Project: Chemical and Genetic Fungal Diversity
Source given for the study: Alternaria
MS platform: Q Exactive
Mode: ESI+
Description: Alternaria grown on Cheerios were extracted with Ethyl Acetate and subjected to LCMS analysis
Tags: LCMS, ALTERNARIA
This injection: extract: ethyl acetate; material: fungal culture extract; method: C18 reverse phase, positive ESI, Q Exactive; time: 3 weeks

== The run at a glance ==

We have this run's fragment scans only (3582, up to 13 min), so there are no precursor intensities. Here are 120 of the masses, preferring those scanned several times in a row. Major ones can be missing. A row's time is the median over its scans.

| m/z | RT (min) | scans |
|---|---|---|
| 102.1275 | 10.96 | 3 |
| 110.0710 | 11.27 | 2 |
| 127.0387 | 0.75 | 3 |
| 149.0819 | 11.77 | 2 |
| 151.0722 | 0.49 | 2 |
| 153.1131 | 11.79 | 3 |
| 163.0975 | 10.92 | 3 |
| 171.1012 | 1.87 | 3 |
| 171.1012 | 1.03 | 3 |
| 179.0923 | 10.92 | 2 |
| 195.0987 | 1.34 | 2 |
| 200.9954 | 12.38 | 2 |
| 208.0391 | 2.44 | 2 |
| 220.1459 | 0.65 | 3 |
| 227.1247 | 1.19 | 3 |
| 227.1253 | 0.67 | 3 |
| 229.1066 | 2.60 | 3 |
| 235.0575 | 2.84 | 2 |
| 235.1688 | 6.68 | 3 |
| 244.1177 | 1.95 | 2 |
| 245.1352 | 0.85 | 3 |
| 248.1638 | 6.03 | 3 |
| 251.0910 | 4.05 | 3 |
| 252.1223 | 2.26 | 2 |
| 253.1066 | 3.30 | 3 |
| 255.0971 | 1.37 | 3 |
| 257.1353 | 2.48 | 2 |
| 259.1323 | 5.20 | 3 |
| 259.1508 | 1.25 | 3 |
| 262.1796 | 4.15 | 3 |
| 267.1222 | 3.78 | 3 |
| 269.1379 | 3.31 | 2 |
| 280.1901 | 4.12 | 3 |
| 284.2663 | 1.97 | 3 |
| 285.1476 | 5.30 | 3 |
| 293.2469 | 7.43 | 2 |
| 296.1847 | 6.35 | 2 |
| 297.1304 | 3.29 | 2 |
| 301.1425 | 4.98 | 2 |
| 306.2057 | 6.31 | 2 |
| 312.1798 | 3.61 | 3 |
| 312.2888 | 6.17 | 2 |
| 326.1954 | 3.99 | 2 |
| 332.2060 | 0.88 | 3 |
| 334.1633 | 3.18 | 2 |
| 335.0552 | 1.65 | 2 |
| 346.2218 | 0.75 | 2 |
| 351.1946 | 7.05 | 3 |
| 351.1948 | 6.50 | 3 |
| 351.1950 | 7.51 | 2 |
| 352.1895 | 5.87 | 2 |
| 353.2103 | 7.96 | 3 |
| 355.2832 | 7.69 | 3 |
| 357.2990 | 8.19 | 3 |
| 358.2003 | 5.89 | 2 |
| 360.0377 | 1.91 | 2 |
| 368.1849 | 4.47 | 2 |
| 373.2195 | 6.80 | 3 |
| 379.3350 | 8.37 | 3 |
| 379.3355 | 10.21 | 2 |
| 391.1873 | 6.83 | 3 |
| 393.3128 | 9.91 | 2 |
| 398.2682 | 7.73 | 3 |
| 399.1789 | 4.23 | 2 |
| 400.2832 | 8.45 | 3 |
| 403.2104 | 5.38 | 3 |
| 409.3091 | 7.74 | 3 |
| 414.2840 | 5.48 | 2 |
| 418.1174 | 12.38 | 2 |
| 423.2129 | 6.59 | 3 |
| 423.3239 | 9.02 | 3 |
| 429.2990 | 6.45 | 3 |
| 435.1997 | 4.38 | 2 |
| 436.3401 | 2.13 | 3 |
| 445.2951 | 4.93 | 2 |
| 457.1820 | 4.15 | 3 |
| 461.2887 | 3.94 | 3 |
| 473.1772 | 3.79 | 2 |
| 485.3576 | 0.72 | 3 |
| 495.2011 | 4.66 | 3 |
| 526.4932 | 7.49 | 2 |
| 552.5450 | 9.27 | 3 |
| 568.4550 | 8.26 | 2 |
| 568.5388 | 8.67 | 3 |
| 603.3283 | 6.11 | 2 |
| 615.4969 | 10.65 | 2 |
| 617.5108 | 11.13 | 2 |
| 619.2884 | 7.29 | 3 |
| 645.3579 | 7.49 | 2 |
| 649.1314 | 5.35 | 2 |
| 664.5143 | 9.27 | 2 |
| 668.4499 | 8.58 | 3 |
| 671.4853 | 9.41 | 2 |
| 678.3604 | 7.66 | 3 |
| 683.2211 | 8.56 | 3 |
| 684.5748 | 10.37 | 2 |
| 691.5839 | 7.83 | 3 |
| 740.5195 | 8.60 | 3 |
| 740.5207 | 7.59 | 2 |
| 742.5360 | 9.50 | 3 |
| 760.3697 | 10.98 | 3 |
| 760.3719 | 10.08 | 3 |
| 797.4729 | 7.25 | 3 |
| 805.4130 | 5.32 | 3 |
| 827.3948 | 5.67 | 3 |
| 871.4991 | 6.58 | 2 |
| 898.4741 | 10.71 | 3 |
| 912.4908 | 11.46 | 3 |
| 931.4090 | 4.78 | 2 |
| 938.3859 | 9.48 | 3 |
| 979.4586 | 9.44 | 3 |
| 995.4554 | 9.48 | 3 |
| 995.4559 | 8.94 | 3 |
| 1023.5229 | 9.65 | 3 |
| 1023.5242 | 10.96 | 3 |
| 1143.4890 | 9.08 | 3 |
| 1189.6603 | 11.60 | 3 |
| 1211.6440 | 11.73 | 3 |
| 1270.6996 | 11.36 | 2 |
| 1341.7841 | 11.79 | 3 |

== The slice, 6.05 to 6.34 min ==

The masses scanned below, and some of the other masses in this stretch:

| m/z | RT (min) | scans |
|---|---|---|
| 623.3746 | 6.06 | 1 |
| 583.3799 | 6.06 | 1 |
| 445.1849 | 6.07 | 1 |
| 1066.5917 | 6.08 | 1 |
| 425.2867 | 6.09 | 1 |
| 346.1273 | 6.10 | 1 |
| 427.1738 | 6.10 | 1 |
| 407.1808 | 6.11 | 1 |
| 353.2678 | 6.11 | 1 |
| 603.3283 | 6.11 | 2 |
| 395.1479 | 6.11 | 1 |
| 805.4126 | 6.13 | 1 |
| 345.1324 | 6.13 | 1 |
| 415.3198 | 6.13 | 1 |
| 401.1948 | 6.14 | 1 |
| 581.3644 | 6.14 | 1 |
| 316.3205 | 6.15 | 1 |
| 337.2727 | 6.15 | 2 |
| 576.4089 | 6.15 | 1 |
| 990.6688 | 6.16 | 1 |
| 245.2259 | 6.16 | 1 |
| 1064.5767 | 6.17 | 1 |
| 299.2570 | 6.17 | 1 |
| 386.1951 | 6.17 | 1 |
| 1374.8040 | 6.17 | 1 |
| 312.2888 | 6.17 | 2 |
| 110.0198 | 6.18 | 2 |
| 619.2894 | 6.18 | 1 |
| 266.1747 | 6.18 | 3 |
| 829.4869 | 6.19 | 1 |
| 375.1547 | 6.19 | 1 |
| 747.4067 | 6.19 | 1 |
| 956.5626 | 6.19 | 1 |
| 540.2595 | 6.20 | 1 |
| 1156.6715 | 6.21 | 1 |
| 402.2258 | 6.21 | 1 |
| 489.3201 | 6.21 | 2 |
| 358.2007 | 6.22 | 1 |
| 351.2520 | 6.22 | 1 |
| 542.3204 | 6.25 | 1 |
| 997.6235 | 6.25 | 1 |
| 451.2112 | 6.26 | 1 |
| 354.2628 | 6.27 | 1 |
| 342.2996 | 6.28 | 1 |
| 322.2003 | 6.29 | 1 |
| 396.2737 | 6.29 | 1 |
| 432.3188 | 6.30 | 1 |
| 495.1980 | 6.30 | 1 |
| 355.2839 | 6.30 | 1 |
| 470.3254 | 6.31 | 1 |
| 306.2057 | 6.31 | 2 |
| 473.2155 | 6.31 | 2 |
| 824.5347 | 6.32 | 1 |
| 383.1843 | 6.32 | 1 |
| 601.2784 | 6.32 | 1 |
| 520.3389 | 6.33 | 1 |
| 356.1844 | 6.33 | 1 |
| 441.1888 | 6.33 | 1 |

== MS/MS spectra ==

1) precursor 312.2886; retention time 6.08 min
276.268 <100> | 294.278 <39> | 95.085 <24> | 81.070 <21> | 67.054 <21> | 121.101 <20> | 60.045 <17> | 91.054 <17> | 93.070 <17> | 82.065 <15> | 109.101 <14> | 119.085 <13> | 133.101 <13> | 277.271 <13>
C19H38NO2+; most likely C19H37NO2 as [M+H]+. No structure assigned. Estimated probability 0.85.
Peak formulas, by exact mass: 60.045 C2H6NO+; 67.054 C5H7+; 81.070 C6H9+; 82.065 C5H8N+; 91.054 C7H7+; 93.070 C7H9+; 95.085 C7H11+; 109.101 C8H13+; 119.085 C9H11+; 121.101 C9H13+; 133.101 C10H13+; 276.268 C19H34N+ (2 H2O lost); 294.278 C19H36NO+ (H2O lost)

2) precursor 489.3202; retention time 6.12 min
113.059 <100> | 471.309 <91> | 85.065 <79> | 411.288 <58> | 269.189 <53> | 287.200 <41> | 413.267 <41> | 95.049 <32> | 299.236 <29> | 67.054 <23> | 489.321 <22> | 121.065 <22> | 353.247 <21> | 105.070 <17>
Ion formula C29H45O6+; adduct and structure open. Estimated probability 0.99. Likely class: Steroids and steroid derivatives.
Peak formulas, by exact mass: 67.054 C5H7+; 85.065 C5H9O+; 95.049 C6H7O+; 105.070 C8H9+; 113.059 C6H9O2+; 121.065 C8H9O+; 269.189 C19H25O+; 287.200 C19H27O2+; 299.236 C21H31O+; 353.247 C24H33O2+; 411.288 C27H39O3+ (C2H6O3 lost); 413.267 C26H37O4+ (C3H8O2 lost); 471.309 C29H43O5+ (H2O lost); 489.321 C29H45O6+ precursor

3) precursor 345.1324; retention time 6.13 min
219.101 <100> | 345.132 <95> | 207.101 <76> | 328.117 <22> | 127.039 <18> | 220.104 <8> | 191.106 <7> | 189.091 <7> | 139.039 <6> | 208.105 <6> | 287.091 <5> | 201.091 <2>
C19H21O6+; most likely C19H20O6 as [M+H]+. No structure assigned. Estimated probability 0.74.
Peak formulas, by exact mass: 127.039 C6H7O3+; 139.039 C7H7O3+; 189.091 C12H13O2+; 191.106 C12H15O2+; 207.101 C12H15O3+; 219.101 C13H15O3+; 287.091 C16H15O5+ (C3H6O lost); 345.132 C19H21O6+ precursor

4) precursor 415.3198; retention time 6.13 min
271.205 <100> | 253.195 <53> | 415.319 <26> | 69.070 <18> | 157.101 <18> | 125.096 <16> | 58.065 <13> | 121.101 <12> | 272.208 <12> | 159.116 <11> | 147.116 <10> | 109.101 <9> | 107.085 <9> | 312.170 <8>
Likely diosgenin, CC1CCC2(OC1)OC1CC3C4CC=C5CC(O)CCC5(C)C4CCC3(C)C1C2C or a close isomer (C27H42O3, [M+H]+). Estimated probability 0.77.
Candidates for C27H42O3 [M+H]+, with the chance of each: diosgenin, CC1CCC2(OC1)OC1CC3C4CC=C5CC(O)CCC5(C)C4CCC3(C)C1C2C: 0.23; CC1CCC2(OC1)OC1CC3C4CC(O)C5CC=CCC5(C)C4CCC3(C)C1C2C: 0.07; Pseudodiosgenin, CC1=C(CCC(C)CO)OC2CC3C4CC=C5CC(O)CCC5(C)C4CCC3(C)C12: 0.04; not listed: 0.66
Peak formulas, by exact mass: 69.070 C5H9+; 107.085 C8H11+; 109.101 C8H13+; 121.101 C9H13+; 125.096 C8H13O+; 147.116 C11H15+; 157.101 C12H13+; 159.116 C12H15+; 253.195 C19H25+; 271.205 C19H27O+; 415.319 C27H43O3+ precursor

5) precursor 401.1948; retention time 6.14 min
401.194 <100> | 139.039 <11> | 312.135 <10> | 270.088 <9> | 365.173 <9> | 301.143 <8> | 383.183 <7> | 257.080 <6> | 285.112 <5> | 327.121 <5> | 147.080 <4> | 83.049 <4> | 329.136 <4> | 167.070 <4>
Ion formula C23H29O6+; adduct and structure open. Estimated probability 0.99.
Peak formulas, by exact mass: 83.049 C5H7O+; 139.039 C7H7O3+; 147.080 C10H11O+; 167.070 C9H11O3+; 257.080 C15H13O4+; 270.088 C16H14O4+•; 285.112 C17H17O4+; 301.143 C18H21O4+; 312.135 C19H20O4+•; 327.121 C19H19O5+ (C4H10O lost); 365.173 C23H25O4+ (2 H2O lost); 383.183 C23H27O5+ (H2O lost); 401.194 C23H29O6+ precursor

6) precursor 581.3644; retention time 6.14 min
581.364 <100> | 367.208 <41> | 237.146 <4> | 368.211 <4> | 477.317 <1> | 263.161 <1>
C30H54NaO9+; most likely C30H54O9 as [M+Na]+. No structure assigned. This ion alone may not settle the call. Estimated probability 0.87.
Peak formulas, by exact mass: 237.146 C12H22NaO3+; 367.208 C18H32NaO6+; 581.364 C30H54NaO9+ precursor

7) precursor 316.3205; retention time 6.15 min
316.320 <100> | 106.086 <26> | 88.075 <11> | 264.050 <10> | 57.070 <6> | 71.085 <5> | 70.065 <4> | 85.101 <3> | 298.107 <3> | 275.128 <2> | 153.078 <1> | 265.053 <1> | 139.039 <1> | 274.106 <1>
Ion formula C19H42NO2+; adduct and structure open. Estimated probability 1.00.
Peak formulas, by exact mass: 57.070 C4H9+; 71.085 C5H11+; 85.101 C6H13+; 316.320 C19H42NO2+ precursor

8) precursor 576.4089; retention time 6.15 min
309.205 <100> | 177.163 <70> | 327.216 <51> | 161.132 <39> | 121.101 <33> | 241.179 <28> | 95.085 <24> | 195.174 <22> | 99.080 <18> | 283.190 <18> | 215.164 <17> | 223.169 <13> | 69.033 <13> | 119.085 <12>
Appears at about the same time as scan 6, and the two masses fit one molecule, C30H54O9, as [M+Na]+ there and [M+NH4]+ here. That would make the ion C30H58NO9+.
Peak formulas, by exact mass: 69.033 C4H5O+; 95.085 C7H11+; 99.080 C6H11O+; 119.085 C9H11+; 121.101 C9H13+; 161.132 C12H17+; 177.163 C13H21+; 195.174 C13H23O+; 215.164 C12H23O3+; 223.169 C14H23O2+; 241.179 C14H25O3+; 283.190 C16H27O4+; 309.205 C18H29O4+; 327.216 C18H31O5+

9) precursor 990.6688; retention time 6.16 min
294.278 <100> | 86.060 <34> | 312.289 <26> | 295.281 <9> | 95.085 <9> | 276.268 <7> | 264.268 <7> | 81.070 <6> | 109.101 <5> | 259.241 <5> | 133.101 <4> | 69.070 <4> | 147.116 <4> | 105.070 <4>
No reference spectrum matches. No formula scored well. Fragments with one fitting formula: 109.101 C8H13+, 95.085 C7H11+, 86.060 C4H8NO+, 81.070 C6H9+.

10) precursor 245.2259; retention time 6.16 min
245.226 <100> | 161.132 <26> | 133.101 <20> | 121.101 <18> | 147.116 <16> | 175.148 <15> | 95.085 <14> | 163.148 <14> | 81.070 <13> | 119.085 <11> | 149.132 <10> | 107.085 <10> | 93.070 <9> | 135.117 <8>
Ion formula C18H29+; adduct and structure open. Estimated probability 1.00.
Peak formulas, by exact mass: 81.070 C6H9+; 93.070 C7H9+; 95.085 C7H11+; 107.085 C8H11+; 119.085 C9H11+; 121.101 C9H13+; 133.101 C10H13+; 135.117 C10H15+; 147.116 C11H15+ (C7H14 lost); 149.132 C11H17+ (C7H12 lost); 161.132 C12H17+ (C6H12 lost); 163.148 C12H19+ (C6H10 lost); 175.148 C13H19+ (C5H10 lost); 245.226 C18H29+ precursor

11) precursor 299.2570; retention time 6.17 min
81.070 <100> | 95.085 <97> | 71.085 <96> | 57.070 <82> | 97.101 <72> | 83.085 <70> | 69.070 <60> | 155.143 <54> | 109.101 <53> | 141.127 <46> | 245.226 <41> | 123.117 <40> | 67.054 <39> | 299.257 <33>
C18H35O3+; most likely C18H34O3 as [M+H]+. No structure assigned. Estimated probability 0.84. Likely class: Fatty Acyls.
Candidates for C18H34O3 [M+H]+, with the chance of each: 9-Oxooctadecanoic acid, CCCCCCCCCC(=O)CCCCCCCC(=O)O: 0.46; 10-Oxooctadecanoic acid, CCCCCCCCC(=O)CCCCCCCCC(=O)O: 0.05; FA 18:1+1O, CCCCCCCCC1OC1CCCCCCCC(=O)O: 0.04; not listed: 0.45
Peak formulas, by exact mass: 57.070 C4H9+; 67.054 C5H7+; 69.070 C5H9+; 71.085 C5H11+; 81.070 C6H9+; 83.085 C6H11+; 95.085 C7H11+; 97.101 C7H13+; 109.101 C8H13+; 123.117 C9H15+; 141.127 C9H17O+; 155.143 C10H19O+; 245.226 C18H29+ (3 H2O lost); 299.257 C18H35O3+ precursor

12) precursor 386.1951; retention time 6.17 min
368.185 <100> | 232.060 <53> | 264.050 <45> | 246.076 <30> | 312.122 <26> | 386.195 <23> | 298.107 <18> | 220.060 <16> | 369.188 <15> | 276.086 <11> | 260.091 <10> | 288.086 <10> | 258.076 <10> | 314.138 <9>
Ion formula C22H28NO5+; adduct and structure open. Estimated probability 0.99.
Peak formulas, by exact mass: 220.060 C11H10NO4+; 232.060 C12H10NO4+; 246.076 C13H12NO4+; 258.076 C14H12NO4+; 260.091 C14H14NO4+; 276.086 C14H14NO5+; 288.086 C15H14NO5+ (C7H14 lost); 298.107 C17H16NO4+ (C5H12O lost); 312.122 C18H18NO4+ (C4H10O lost); 314.138 C18H20NO4+ (C4H8O lost); 368.185 C22H26NO4+ (H2O lost); 386.195 C22H28NO5+ precursor

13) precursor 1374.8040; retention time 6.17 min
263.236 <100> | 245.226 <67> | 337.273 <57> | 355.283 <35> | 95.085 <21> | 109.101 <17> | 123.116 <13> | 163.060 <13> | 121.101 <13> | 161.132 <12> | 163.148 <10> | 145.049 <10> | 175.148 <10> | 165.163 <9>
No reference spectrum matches. No formula scored well. Fragments with one fitting formula: 165.163 C12H21+, 163.148 C12H19+, 161.132 C12H17+, 123.116 C9H15+, 121.101 C9H13+, 109.101 C8H13+, 95.085 C7H11+.

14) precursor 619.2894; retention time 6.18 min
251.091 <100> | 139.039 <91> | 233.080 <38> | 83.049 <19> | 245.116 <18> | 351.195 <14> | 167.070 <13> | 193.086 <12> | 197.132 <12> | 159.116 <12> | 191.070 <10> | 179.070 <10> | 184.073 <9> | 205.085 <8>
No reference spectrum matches. Formula candidates: C36H43O9+, score 0.54. The first would be C36H42O9 as [M+H]+. If C36H43O9+: assigned ions: 351.195 C23H27O3+, 251.091 C13H15O5+, 245.116 C15H17O3+, 233.080 C13H13O4+, 205.085 C12H13O3+, 197.132 C15H17+, 193.086 C11H13O3+, 191.070 C11H11O3+, 179.070 C10H11O3+, 167.070 C9H11O3+, 159.116 C12H15+, 139.039 C7H7O3+, 83.049 C5H7O+.

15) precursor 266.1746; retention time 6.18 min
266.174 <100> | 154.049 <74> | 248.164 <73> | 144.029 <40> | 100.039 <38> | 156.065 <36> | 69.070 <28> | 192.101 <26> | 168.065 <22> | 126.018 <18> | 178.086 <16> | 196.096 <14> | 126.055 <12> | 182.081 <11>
C15H24NO3+; most likely C15H23NO3 as [M+H]+. No structure assigned. Estimated probability 0.79.
Peak formulas, by exact mass: 69.070 C5H9+; 100.039 C4H6NO2+; 126.018 C5H4NO3+; 126.055 C6H8NO2+; 154.049 C7H8NO3+; 156.065 C7H10NO3+; 168.065 C8H10NO3+ (C7H14 lost); 178.086 C10H12NO2+ (C5H12O lost); 182.081 C9H12NO3+ (C6H12 lost); 192.101 C11H14NO2+ (C4H10O lost); 196.096 C10H14NO3+ (C5H10 lost); 248.164 C15H22NO2+ (H2O lost); 266.174 C15H24NO3+ precursor

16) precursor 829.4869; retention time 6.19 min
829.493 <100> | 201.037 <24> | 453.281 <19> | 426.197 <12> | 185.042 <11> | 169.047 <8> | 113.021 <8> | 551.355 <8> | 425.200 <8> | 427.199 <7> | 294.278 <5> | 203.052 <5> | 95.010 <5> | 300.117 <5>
[M+Na]+ of C41H74O15; a weak lead is CCC(C)CC(C)CC(C)C(OC1OC(CO)C(O)C(O)C1O)C(C)C=C(C)C(O)C(C)C=C(C)C(O)C(C)C=C(C)C(=O)OC(CO)C(O)C(O)C(O)CO or something close to it. Estimated probability 0.50. Likely class: Prenol lipids.
Peak formulas, by exact mass: 95.010 C3H4NaO2+; 113.021 C3H6NaO3+; 169.047 C6H10NaO4+; 185.042 C6H10NaO5+; 201.037 C6H10NaO6+; 203.052 C6H12NaO6+; 453.281 C23H42NaO7+; 829.493 C41H74NaO15+ precursor

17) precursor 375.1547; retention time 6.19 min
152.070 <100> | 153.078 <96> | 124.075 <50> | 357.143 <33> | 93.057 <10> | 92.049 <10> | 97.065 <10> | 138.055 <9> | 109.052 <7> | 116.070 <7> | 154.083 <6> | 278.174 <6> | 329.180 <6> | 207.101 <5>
C19H23N2O6+; most likely C19H22N2O6 as [M+H]+. No structure assigned. Estimated probability 0.76.
Peak formulas, by exact mass: 92.049 C6H6N+; 93.057 C6H7N+•; 97.065 C6H9O+; 116.070 C5H10NO2+; 124.075 C7H10NO+; 138.055 C7H8NO2+; 152.070 C8H10NO2+; 153.078 C8H11NO2+•; 207.101 C12H15O3+; 357.143 C19H21N2O5+ (H2O lost)

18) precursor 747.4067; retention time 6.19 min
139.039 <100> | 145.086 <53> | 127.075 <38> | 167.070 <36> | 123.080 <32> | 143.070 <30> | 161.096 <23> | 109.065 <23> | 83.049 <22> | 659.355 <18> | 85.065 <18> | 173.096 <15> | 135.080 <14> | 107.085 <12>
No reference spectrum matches. Formula candidates: C44H59O10+, score 0.23; C42H60NaO10+, score 0.14. Fragments with one fitting formula: 145.086 C7H13O3+, 143.070 C7H11O3+, 139.039 C7H7O3+, 135.080 C9H11O+, 127.075 C7H11O2+, 123.080 C8H11O+, 109.065 C7H9O+, 107.085 C8H11+, 85.065 C5H9O+, 83.049 C5H7O+.

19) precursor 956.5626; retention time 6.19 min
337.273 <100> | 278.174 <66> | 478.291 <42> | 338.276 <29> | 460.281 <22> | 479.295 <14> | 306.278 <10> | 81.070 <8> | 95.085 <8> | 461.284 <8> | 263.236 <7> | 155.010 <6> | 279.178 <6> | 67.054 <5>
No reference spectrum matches. No formula scored well. Fragments with one fitting formula: 95.085 C7H11+, 81.070 C6H9+, 67.054 C5H7+.

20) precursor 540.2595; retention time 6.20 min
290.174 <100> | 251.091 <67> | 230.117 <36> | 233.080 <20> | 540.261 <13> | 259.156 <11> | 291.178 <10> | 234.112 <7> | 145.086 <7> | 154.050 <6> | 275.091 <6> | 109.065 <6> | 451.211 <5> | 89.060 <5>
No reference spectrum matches. Formula candidates: C30H38NO8+, score 0.67. If C30H38NO8+: peaks explained: 451.211 C27H31O6+, 290.174 C17H24NO3+, 275.091 C15H15O5+, 251.091 C13H15O5+, 234.112 C13H16NO3+, 233.080 C13H13O4+, 230.117 C14H16NO2+, 154.050 C7H8NO3+, 145.086 C7H13O3+, 109.065 C7H9O+.

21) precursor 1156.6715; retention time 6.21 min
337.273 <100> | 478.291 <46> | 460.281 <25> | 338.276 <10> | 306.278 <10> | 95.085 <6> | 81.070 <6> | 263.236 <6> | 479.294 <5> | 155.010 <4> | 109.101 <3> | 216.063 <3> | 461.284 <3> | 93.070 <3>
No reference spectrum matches. No formula scored well. Fragments with one fitting formula: 95.085 C7H11+, 81.070 C6H9+.

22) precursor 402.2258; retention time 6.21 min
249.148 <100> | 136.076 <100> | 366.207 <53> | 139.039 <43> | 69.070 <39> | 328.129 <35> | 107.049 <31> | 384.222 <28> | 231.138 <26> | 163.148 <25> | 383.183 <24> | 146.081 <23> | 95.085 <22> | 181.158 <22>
C23H32NO5+; most likely C23H31NO5 as [M+H]+. No structure assigned. Estimated probability 0.91.
Candidates for C23H31NO5 [M+H]+, with the chance of each: CCC=C(C)CC(C)CC(C)C(O)=C1C(=O)NC(C(O)c2ccc(O)cc2)C1=O: 0.43; not listed: 0.57
Peak formulas, by exact mass: 69.070 C5H9+; 95.085 C7H11+; 107.049 C7H7O+; 136.076 C8H10NO+; 139.039 C7H7O3+; 146.081 C6H12NO3+; 163.148 C12H19+; 181.158 C12H21O+; 231.138 C15H19O2+; 249.148 C15H21O3+; 328.129 C19H20O5+•; 366.207 C23H28NO3+ (2 H2O lost)

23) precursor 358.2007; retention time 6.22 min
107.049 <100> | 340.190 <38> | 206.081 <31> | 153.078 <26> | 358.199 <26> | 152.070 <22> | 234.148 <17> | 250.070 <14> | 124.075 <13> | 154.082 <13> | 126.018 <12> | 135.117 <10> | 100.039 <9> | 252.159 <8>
Ion formula C21H28NO4+; adduct and structure open. Estimated probability 1.00.
Peak formulas, by exact mass: 100.039 C4H6NO2+; 107.049 C7H7O+; 124.075 C7H10NO+; 126.018 C5H4NO3+; 135.117 C10H15+; 152.070 C8H10NO2+; 153.078 C8H11NO2+•; 206.081 C11H12NO3+; 234.148 C14H20NO2+; 252.159 C14H22NO3+; 340.190 C21H26NO3+ (H2O lost); 358.199 C21H28NO4+ precursor

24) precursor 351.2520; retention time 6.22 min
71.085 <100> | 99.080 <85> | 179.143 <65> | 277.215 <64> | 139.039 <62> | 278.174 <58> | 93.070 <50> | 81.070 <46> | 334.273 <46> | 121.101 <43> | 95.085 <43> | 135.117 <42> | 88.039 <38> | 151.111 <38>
Ion formula C21H35O4+; adduct and structure open. Estimated probability 1.00.
Peak formulas, by exact mass: 71.085 C5H11+; 81.070 C6H9+; 93.070 C7H9+; 95.085 C7H11+; 99.080 C6H11O+; 121.101 C9H13+; 135.117 C10H15+; 139.039 C7H7O3+; 151.111 C10H15O+; 179.143 C12H19O+; 277.215 C18H29O2+ (C3H6O2 lost)

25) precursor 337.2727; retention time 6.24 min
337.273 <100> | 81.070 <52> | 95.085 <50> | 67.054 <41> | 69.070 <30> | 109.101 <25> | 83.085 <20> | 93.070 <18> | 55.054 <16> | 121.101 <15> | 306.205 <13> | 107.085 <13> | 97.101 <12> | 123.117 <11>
A weak lead: MG 18:2, C21H38O4, [M+H-H2O]+. Estimated probability 0.70.
Peak formulas, by exact mass: 55.054 C4H7+; 67.054 C5H7+; 69.070 C5H9+; 81.070 C6H9+; 83.085 C6H11+; 93.070 C7H9+; 95.085 C7H11+; 97.101 C7H13+; 107.085 C8H11+; 109.101 C8H13+; 121.101 C9H13+; 123.117 C9H15+; 337.273 C21H37O3+ precursor

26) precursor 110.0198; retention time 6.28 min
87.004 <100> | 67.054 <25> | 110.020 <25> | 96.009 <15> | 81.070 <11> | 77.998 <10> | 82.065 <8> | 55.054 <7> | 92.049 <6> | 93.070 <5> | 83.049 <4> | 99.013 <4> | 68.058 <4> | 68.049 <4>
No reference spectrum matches. No formula scored well.

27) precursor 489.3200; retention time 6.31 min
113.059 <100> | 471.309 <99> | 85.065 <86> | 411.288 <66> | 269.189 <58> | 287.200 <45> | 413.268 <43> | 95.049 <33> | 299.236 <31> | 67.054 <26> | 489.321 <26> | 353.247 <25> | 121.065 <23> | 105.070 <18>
Ion formula C29H45O6+; adduct and structure open. Estimated probability 0.99. Likely class: Steroids and steroid derivatives.
Peak formulas, by exact mass: 67.054 C5H7+; 85.065 C5H9O+; 95.049 C6H7O+; 105.070 C8H9+; 113.059 C6H9O2+; 121.065 C8H9O+; 269.189 C19H25O+; 287.200 C19H27O2+; 299.236 C21H31O+; 353.247 C24H33O2+; 411.288 C27H39O3+ (C2H6O3 lost); 413.268 C26H37O4+ (C3H8O2 lost); 471.309 C29H43O5+ (H2O lost); 489.321 C29H45O6+ precursor

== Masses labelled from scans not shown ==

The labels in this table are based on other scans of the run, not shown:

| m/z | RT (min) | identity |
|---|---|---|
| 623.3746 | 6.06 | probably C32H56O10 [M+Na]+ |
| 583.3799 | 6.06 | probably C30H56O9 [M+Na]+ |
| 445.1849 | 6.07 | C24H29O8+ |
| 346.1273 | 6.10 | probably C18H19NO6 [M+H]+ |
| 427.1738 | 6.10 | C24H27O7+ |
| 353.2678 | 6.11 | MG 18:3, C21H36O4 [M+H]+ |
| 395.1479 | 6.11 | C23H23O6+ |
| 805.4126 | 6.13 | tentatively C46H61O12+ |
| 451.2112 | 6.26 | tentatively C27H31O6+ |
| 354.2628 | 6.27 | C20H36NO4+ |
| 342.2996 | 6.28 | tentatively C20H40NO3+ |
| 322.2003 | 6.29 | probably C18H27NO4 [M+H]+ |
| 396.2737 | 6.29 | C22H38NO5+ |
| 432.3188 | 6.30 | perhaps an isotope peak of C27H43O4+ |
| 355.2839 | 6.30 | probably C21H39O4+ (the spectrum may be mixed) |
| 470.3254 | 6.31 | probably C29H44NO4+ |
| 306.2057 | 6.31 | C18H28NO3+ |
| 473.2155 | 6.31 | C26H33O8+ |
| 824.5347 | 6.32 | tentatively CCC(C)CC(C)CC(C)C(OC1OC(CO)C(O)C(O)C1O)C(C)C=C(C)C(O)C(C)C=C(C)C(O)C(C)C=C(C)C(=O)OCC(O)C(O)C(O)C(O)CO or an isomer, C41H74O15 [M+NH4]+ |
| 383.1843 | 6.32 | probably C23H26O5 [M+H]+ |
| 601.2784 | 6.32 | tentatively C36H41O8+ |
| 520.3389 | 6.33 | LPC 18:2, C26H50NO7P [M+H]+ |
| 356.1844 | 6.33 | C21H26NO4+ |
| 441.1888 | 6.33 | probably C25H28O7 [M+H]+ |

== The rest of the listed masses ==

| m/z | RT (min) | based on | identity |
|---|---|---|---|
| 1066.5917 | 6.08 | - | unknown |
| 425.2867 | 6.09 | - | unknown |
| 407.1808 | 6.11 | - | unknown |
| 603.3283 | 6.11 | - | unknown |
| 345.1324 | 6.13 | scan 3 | probably C19H20O6 [M+H]+ |
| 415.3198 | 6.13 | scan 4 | likely diosgenin or an isomer, C27H42O3 [M+H]+ |
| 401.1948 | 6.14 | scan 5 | C23H29O6+ |
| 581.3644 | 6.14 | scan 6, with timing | probably [M+Na]+ of the molecule that gives 576.4089 (C30H54O9) |
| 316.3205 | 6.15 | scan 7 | C19H42NO2+ |
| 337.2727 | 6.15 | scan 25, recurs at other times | tentatively MG 18:2, C21H38O4 [M+H-H2O]+ (perhaps background, or a peak's tail) |
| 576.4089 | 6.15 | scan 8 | probably C30H54O9 [M+NH4]+ |
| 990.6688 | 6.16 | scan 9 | unknown |
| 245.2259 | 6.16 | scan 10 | C18H29+ |
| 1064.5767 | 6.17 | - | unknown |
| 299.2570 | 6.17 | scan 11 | probably C18H34O3 [M+H]+ |
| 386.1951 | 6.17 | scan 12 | C22H28NO5+ |
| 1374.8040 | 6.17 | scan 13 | unknown |
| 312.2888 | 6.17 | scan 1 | probably C19H37NO2 [M+H]+ |
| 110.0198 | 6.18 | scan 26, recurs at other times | unknown (perhaps background, or a peak's tail) |
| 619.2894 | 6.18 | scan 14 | unknown |
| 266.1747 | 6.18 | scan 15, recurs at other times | probably C15H23NO3 [M+H]+ (perhaps background, or a peak's tail) |
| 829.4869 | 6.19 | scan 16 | tentatively CCC(C)CC(C)CC(C)C(OC1OC(CO)C(O)C(O)C1O)C(C)C=C(C)C(O)C(C)C=C(C)C(O)C(C)C=C(C)C(=O)OC(CO)C(O)C(O)C(O)CO or an isomer, C41H74O15 [M+Na]+ |
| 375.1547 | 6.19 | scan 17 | probably C19H22N2O6 [M+H]+ |
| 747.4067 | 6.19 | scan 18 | unknown |
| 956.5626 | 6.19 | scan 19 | unknown |
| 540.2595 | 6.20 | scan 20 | unknown |
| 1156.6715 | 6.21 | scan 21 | unknown |
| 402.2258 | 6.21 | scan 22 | probably C23H31NO5 [M+H]+ |
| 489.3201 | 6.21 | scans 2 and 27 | C29H45O6+ |
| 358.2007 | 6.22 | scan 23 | C21H28NO4+ |
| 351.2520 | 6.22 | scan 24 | C21H35O4+ |
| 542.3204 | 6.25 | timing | probably [M+Na]+ of the molecule that gives 520.3389 (LPC 18:2) |
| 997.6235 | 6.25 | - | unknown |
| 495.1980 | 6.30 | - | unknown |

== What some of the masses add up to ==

- At 6.15 min, 2 masses probably come from one molecule, C30H54O9: 576.4089 [M+NH4]+ and 581.3644 [M+Na]+.
- At 6.33 min, 2 masses probably come from one molecule, LPC 18:2 (C26H50NO7P): 520.3389 [M+H]+ and 542.3204 [M+Na]+.